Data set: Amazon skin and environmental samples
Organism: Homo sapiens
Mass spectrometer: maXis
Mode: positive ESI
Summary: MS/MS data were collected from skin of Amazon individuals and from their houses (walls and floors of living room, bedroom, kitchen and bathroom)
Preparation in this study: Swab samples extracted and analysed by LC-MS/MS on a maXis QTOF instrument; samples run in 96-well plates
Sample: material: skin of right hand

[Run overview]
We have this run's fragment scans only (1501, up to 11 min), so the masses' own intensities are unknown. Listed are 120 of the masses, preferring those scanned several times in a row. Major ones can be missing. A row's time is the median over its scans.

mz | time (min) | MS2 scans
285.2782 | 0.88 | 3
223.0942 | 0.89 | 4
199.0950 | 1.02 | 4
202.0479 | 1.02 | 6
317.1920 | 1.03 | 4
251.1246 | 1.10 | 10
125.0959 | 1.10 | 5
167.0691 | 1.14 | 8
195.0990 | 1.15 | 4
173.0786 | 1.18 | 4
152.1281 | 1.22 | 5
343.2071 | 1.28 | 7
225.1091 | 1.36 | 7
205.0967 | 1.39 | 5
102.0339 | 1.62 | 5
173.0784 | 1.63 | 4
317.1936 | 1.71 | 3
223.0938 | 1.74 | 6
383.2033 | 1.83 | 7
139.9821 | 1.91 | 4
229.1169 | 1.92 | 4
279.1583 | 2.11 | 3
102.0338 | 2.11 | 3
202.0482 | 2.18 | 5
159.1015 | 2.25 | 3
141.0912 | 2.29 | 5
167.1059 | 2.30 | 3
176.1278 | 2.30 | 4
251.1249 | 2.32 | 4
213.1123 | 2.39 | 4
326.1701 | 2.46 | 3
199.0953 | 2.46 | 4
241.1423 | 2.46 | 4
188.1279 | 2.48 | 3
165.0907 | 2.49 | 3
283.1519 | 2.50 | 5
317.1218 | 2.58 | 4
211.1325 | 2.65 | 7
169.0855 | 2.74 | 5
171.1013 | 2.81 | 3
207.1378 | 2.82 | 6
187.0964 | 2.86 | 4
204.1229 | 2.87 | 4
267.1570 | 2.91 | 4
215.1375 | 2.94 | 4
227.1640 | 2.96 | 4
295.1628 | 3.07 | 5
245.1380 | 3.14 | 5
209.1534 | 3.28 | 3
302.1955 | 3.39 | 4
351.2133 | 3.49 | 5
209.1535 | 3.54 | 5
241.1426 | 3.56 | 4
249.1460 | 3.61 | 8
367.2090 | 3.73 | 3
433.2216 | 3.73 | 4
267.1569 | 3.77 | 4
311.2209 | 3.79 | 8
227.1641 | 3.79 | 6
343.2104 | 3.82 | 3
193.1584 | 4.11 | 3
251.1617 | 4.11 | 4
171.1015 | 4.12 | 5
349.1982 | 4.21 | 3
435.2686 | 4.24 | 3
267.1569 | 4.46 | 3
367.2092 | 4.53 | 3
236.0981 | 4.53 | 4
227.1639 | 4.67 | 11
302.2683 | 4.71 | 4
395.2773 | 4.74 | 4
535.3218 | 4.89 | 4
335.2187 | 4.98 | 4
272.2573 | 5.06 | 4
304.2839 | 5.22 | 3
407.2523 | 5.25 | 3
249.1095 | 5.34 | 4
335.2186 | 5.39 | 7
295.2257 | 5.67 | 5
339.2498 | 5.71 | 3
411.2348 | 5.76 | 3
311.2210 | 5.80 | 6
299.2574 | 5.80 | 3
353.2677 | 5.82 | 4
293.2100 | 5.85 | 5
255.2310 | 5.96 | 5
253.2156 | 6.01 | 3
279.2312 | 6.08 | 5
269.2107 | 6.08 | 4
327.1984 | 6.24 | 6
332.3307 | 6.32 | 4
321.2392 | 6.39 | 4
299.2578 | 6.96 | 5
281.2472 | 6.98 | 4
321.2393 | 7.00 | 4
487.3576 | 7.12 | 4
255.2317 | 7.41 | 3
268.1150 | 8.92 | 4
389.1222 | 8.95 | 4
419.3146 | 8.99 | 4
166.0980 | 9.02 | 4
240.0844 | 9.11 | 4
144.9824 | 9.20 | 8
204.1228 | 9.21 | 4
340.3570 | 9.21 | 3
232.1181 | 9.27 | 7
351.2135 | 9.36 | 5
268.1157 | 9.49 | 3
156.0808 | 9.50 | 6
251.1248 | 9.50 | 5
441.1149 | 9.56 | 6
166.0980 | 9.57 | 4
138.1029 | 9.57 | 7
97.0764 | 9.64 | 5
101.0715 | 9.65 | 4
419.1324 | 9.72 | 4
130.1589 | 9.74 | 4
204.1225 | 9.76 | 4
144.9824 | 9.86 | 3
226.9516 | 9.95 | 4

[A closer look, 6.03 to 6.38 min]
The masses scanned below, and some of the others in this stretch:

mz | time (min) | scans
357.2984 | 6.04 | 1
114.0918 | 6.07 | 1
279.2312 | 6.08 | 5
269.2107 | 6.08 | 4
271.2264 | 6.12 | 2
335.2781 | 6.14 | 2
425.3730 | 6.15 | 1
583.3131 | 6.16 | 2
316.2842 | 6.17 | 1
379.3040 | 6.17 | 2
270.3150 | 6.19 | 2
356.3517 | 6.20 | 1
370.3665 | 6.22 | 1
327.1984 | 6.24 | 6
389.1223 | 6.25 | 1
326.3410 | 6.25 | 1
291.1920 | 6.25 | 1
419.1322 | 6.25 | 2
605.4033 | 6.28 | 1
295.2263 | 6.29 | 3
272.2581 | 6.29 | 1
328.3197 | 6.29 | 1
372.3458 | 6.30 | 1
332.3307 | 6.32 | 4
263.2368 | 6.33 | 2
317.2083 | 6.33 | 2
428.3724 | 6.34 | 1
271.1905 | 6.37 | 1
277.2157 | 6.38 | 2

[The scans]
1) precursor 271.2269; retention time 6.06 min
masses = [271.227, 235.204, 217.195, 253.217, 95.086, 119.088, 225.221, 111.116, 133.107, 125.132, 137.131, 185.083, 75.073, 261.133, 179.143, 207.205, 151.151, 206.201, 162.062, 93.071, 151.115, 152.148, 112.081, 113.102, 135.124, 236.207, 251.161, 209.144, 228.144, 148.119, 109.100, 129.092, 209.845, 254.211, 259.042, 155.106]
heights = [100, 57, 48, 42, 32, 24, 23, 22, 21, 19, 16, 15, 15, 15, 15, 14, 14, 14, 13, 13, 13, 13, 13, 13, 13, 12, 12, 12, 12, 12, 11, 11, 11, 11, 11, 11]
The ion is C16H31O3+.

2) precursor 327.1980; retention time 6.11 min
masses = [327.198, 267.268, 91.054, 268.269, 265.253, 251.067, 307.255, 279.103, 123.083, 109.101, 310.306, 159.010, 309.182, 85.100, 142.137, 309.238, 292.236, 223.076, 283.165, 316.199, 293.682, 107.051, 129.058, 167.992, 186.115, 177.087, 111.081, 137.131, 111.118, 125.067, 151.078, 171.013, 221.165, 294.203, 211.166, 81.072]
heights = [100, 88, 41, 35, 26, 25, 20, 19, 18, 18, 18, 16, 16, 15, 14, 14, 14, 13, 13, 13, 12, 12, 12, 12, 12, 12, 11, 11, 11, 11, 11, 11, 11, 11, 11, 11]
Tentative composition C18H31O3S+. A better scan would help confirm this.

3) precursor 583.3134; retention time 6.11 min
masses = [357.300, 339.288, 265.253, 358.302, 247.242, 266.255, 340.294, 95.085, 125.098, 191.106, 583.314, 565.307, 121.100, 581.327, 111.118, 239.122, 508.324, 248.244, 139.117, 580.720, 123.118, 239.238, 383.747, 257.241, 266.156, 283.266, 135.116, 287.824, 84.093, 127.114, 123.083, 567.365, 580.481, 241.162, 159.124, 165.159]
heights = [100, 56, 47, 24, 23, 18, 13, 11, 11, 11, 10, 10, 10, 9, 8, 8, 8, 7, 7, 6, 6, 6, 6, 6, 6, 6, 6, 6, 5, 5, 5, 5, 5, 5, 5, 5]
Tentatively the lipid SQMG 18:1 (C27H50O11S, [M+H]+). Confidence 0.55.
Peak assignments: 95.085: C7H11+; 121.100: C9H13+; 135.116: C10H15+; 191.106: C12H15O2+; 239.238: C16H31O+; 241.162: C14H25OS+; 247.242: C18H31+; 265.253: C18H33O+; 339.288: C21H39O3+; 357.300: C21H41O4+; 565.307: C27H49O10S+ loss of H2O; 583.314: C27H51O11S+ precursor

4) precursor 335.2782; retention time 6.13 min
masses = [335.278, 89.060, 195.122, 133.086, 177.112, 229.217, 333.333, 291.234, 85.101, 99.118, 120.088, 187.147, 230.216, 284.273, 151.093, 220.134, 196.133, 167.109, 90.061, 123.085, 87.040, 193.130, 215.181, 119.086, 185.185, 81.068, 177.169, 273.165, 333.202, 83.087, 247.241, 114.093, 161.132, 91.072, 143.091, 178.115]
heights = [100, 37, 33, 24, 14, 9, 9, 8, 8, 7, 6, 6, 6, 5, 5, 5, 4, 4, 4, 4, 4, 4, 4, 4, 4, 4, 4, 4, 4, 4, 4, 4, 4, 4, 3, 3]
Tentatively 2-[2-[2-(2-decoxyethoxy)ethoxy]ethoxy]ethanol, CCCCCCCCCCOCCOCCOCCOCCO or a related isomer (C18H38O5, [M+H]+). A better scan would help confirm this. Confidence 0.50.
Peak assignments: 85.101: C6H13+; 99.118: C7H15+; 119.086: C9H11+; 161.132: C12H17+; 195.122: C8H19O5+ loss of C10H20; 229.217: C14H29O2+ loss of C4H10O3; 335.278: C18H39O5+ precursor

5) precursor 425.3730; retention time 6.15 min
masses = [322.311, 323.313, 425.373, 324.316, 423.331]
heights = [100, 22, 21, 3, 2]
Tentatively CCCCCCCCC=CCCCCCCCC(=O)NCCC[N+](C)(C)CC(=O)[O-] or a related isomer (C25H48N2O3, [M+H]+). Confidence 0.69.
Peak assignments: 322.311: C21H40NO+ loss of C4H9NO2; 425.373: C25H49N2O3+ precursor

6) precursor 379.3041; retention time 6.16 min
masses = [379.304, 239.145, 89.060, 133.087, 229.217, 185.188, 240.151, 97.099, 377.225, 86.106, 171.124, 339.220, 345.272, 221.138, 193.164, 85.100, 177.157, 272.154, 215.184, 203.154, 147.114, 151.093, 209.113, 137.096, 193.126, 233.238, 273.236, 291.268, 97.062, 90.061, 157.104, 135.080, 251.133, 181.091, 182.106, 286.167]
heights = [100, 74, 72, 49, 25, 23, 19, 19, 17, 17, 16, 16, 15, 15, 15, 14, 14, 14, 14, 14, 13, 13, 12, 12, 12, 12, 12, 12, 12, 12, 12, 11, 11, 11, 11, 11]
Tentative composition C20H43O6+. A better scan would help confirm this. Some main peaks are unassigned, so the spectrum may be mixed.

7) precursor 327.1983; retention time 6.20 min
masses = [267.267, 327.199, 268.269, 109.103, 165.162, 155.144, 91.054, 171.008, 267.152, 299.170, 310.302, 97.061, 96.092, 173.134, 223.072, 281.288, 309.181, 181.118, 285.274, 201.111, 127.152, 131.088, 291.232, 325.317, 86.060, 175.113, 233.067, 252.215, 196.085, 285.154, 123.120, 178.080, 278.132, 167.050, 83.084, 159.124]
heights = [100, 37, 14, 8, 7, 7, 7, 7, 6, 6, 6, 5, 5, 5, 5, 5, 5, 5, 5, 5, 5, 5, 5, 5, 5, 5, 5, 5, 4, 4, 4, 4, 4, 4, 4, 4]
Tentative composition C18H31O3S+. A better scan would help confirm this. Some main peaks are unassigned, so the spectrum may be mixed.

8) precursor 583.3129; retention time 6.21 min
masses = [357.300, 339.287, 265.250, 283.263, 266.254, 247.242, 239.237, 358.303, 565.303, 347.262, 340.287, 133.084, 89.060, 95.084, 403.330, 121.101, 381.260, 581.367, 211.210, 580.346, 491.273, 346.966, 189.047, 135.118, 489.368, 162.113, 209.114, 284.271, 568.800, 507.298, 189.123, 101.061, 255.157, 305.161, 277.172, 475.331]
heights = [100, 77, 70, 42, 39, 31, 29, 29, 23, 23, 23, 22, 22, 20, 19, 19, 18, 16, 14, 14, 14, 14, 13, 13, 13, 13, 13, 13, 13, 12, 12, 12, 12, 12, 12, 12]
Tentative composition C27H51O11S+. A better scan would help confirm this.

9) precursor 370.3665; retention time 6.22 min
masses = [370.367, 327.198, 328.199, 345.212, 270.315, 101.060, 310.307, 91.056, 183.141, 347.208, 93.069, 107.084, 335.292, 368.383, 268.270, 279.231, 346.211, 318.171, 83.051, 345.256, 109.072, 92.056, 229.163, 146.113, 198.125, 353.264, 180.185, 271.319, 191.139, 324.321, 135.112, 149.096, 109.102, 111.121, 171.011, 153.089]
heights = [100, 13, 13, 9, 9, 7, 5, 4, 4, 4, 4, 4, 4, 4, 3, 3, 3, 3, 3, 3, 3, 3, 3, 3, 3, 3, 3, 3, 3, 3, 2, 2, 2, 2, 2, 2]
Fragments with one fitting formula: 135.112 C5H15N2O2+, 109.102 C8H13+, 101.060 C5H9O2+, 93.069 C7H9+. No confident formula. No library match.

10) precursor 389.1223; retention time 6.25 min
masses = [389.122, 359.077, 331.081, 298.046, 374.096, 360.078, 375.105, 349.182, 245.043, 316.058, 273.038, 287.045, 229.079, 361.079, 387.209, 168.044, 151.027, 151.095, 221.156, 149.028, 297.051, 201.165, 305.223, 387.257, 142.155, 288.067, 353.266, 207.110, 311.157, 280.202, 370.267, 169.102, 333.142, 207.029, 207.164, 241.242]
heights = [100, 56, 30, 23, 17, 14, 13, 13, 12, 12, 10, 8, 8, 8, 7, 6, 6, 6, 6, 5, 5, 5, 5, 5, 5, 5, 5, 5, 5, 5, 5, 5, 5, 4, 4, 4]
C20H21O8+; most likely C20H20O8 as [M+H]+. No structure assigned. Confidence 0.82.
Peak assignments: 169.102: C13H13+; 207.029: C10H7O5+ loss of C10H14O3; 245.043: C13H9O5+ loss of C7H12O3; 273.038: C14H9O6+ loss of C6H12O2; 298.046: C16H10O6+•; 316.058: C16H12O7+•; 331.081: C17H15O7+ loss of C3H6O; 359.077: C18H15O8+ loss of C2H6; 375.105: C19H19O8+ loss of CH2; 389.122: C20H21O8+ precursor

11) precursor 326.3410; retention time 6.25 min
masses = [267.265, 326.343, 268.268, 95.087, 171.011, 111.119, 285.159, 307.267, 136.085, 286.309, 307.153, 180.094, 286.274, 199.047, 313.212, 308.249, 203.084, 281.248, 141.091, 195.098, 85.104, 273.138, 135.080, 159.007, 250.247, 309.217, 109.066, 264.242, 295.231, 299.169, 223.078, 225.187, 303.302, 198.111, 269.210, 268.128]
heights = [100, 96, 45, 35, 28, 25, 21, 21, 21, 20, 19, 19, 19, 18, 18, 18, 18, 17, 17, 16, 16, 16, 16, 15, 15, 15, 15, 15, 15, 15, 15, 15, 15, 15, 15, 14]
No confident formula. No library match.

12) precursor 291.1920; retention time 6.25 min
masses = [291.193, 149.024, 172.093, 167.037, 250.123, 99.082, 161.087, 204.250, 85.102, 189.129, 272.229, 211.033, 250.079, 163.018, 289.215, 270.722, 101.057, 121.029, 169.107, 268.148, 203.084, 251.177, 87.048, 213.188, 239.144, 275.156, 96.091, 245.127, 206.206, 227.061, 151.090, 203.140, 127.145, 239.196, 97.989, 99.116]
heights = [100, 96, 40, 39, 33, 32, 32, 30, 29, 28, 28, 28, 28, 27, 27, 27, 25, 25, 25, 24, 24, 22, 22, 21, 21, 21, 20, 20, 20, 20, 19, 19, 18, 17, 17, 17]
Tentative composition C16H28NaO3+. Another ion of the same compound would help confirm this. Some main peaks are unassigned, so the spectrum may be mixed.

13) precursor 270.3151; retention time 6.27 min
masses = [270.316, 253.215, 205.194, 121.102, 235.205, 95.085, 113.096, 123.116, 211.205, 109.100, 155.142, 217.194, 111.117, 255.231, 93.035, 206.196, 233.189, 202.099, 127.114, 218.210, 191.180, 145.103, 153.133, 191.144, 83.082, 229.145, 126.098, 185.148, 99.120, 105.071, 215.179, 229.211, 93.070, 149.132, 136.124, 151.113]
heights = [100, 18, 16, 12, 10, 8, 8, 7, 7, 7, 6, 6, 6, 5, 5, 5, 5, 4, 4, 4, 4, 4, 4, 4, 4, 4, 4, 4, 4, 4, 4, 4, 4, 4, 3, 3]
Tentative composition C18H40N+. A better scan would help confirm this.

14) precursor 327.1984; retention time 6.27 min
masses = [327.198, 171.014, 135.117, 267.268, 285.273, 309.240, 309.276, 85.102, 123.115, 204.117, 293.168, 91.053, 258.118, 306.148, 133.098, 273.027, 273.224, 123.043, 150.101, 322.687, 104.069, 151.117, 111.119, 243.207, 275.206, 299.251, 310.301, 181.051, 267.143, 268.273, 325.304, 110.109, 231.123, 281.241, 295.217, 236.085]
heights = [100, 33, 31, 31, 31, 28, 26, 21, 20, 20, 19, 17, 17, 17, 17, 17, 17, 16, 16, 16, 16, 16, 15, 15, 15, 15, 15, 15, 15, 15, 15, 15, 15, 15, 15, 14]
Tentative composition C18H31O3S+. A better scan would help confirm this. Some main peaks are unassigned, so the spectrum may be mixed.

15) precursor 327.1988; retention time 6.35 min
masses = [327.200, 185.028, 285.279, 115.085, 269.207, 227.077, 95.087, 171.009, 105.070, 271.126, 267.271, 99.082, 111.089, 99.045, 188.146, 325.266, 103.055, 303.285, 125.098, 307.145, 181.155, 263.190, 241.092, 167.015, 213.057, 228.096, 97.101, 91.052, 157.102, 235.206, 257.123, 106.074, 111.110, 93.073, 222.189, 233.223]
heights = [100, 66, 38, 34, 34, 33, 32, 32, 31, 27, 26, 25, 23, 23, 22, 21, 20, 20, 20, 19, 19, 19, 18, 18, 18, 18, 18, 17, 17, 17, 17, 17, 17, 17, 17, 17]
Tentative composition C18H31O3S+. Some main peaks are unassigned, so the spectrum may be mixed.

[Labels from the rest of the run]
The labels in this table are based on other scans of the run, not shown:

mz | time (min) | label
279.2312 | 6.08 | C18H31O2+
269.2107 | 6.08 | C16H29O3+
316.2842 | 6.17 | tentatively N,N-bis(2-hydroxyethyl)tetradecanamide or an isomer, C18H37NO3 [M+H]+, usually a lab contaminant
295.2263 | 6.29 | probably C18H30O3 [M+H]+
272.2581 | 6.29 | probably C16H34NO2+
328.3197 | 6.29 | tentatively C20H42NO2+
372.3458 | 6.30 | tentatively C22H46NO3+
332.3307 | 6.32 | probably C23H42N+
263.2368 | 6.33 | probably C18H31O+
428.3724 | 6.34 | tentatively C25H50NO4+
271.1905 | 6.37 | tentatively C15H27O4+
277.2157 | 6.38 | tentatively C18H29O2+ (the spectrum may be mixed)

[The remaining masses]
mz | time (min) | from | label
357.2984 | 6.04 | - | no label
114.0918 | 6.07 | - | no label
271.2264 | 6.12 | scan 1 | probably C16H31O3+
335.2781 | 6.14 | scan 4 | tentatively 2-[2-[2-(2-decoxyethoxy)ethoxy]ethoxy]ethanol or an isomer, C18H38O5 [M+H]+, usually a lab contaminant
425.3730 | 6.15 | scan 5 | tentatively CCCCCCCCC=CCCCCCCCC(=O)NCCC[N+](C)(C)CC(=O)[O-] or an isomer, C25H48N2O3 [M+H]+, usually a lab contaminant
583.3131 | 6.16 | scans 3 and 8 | tentatively SQMG 18:1, C27H50O11S [M+H]+
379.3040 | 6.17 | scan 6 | tentatively C20H43O6+ (the spectrum may be mixed)
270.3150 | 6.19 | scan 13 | tentatively C18H40N+
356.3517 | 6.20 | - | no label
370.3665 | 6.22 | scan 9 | no label
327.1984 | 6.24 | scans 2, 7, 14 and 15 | tentatively C18H31O3S+
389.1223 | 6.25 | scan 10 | probably C20H20O8 [M+H]+
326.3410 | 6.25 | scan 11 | no label
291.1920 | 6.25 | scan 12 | tentatively C16H28NaO3+ (the spectrum may be mixed)
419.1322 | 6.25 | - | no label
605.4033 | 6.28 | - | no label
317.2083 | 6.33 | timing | probably [M+Na]+ of the molecule that gives 295.2263 (C18H30O3)

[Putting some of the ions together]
- At 6.29 min, 2 masses probably come from one molecule, C18H30O3: 295.2263 [M+H]+ and 317.2083 [M+Na]+.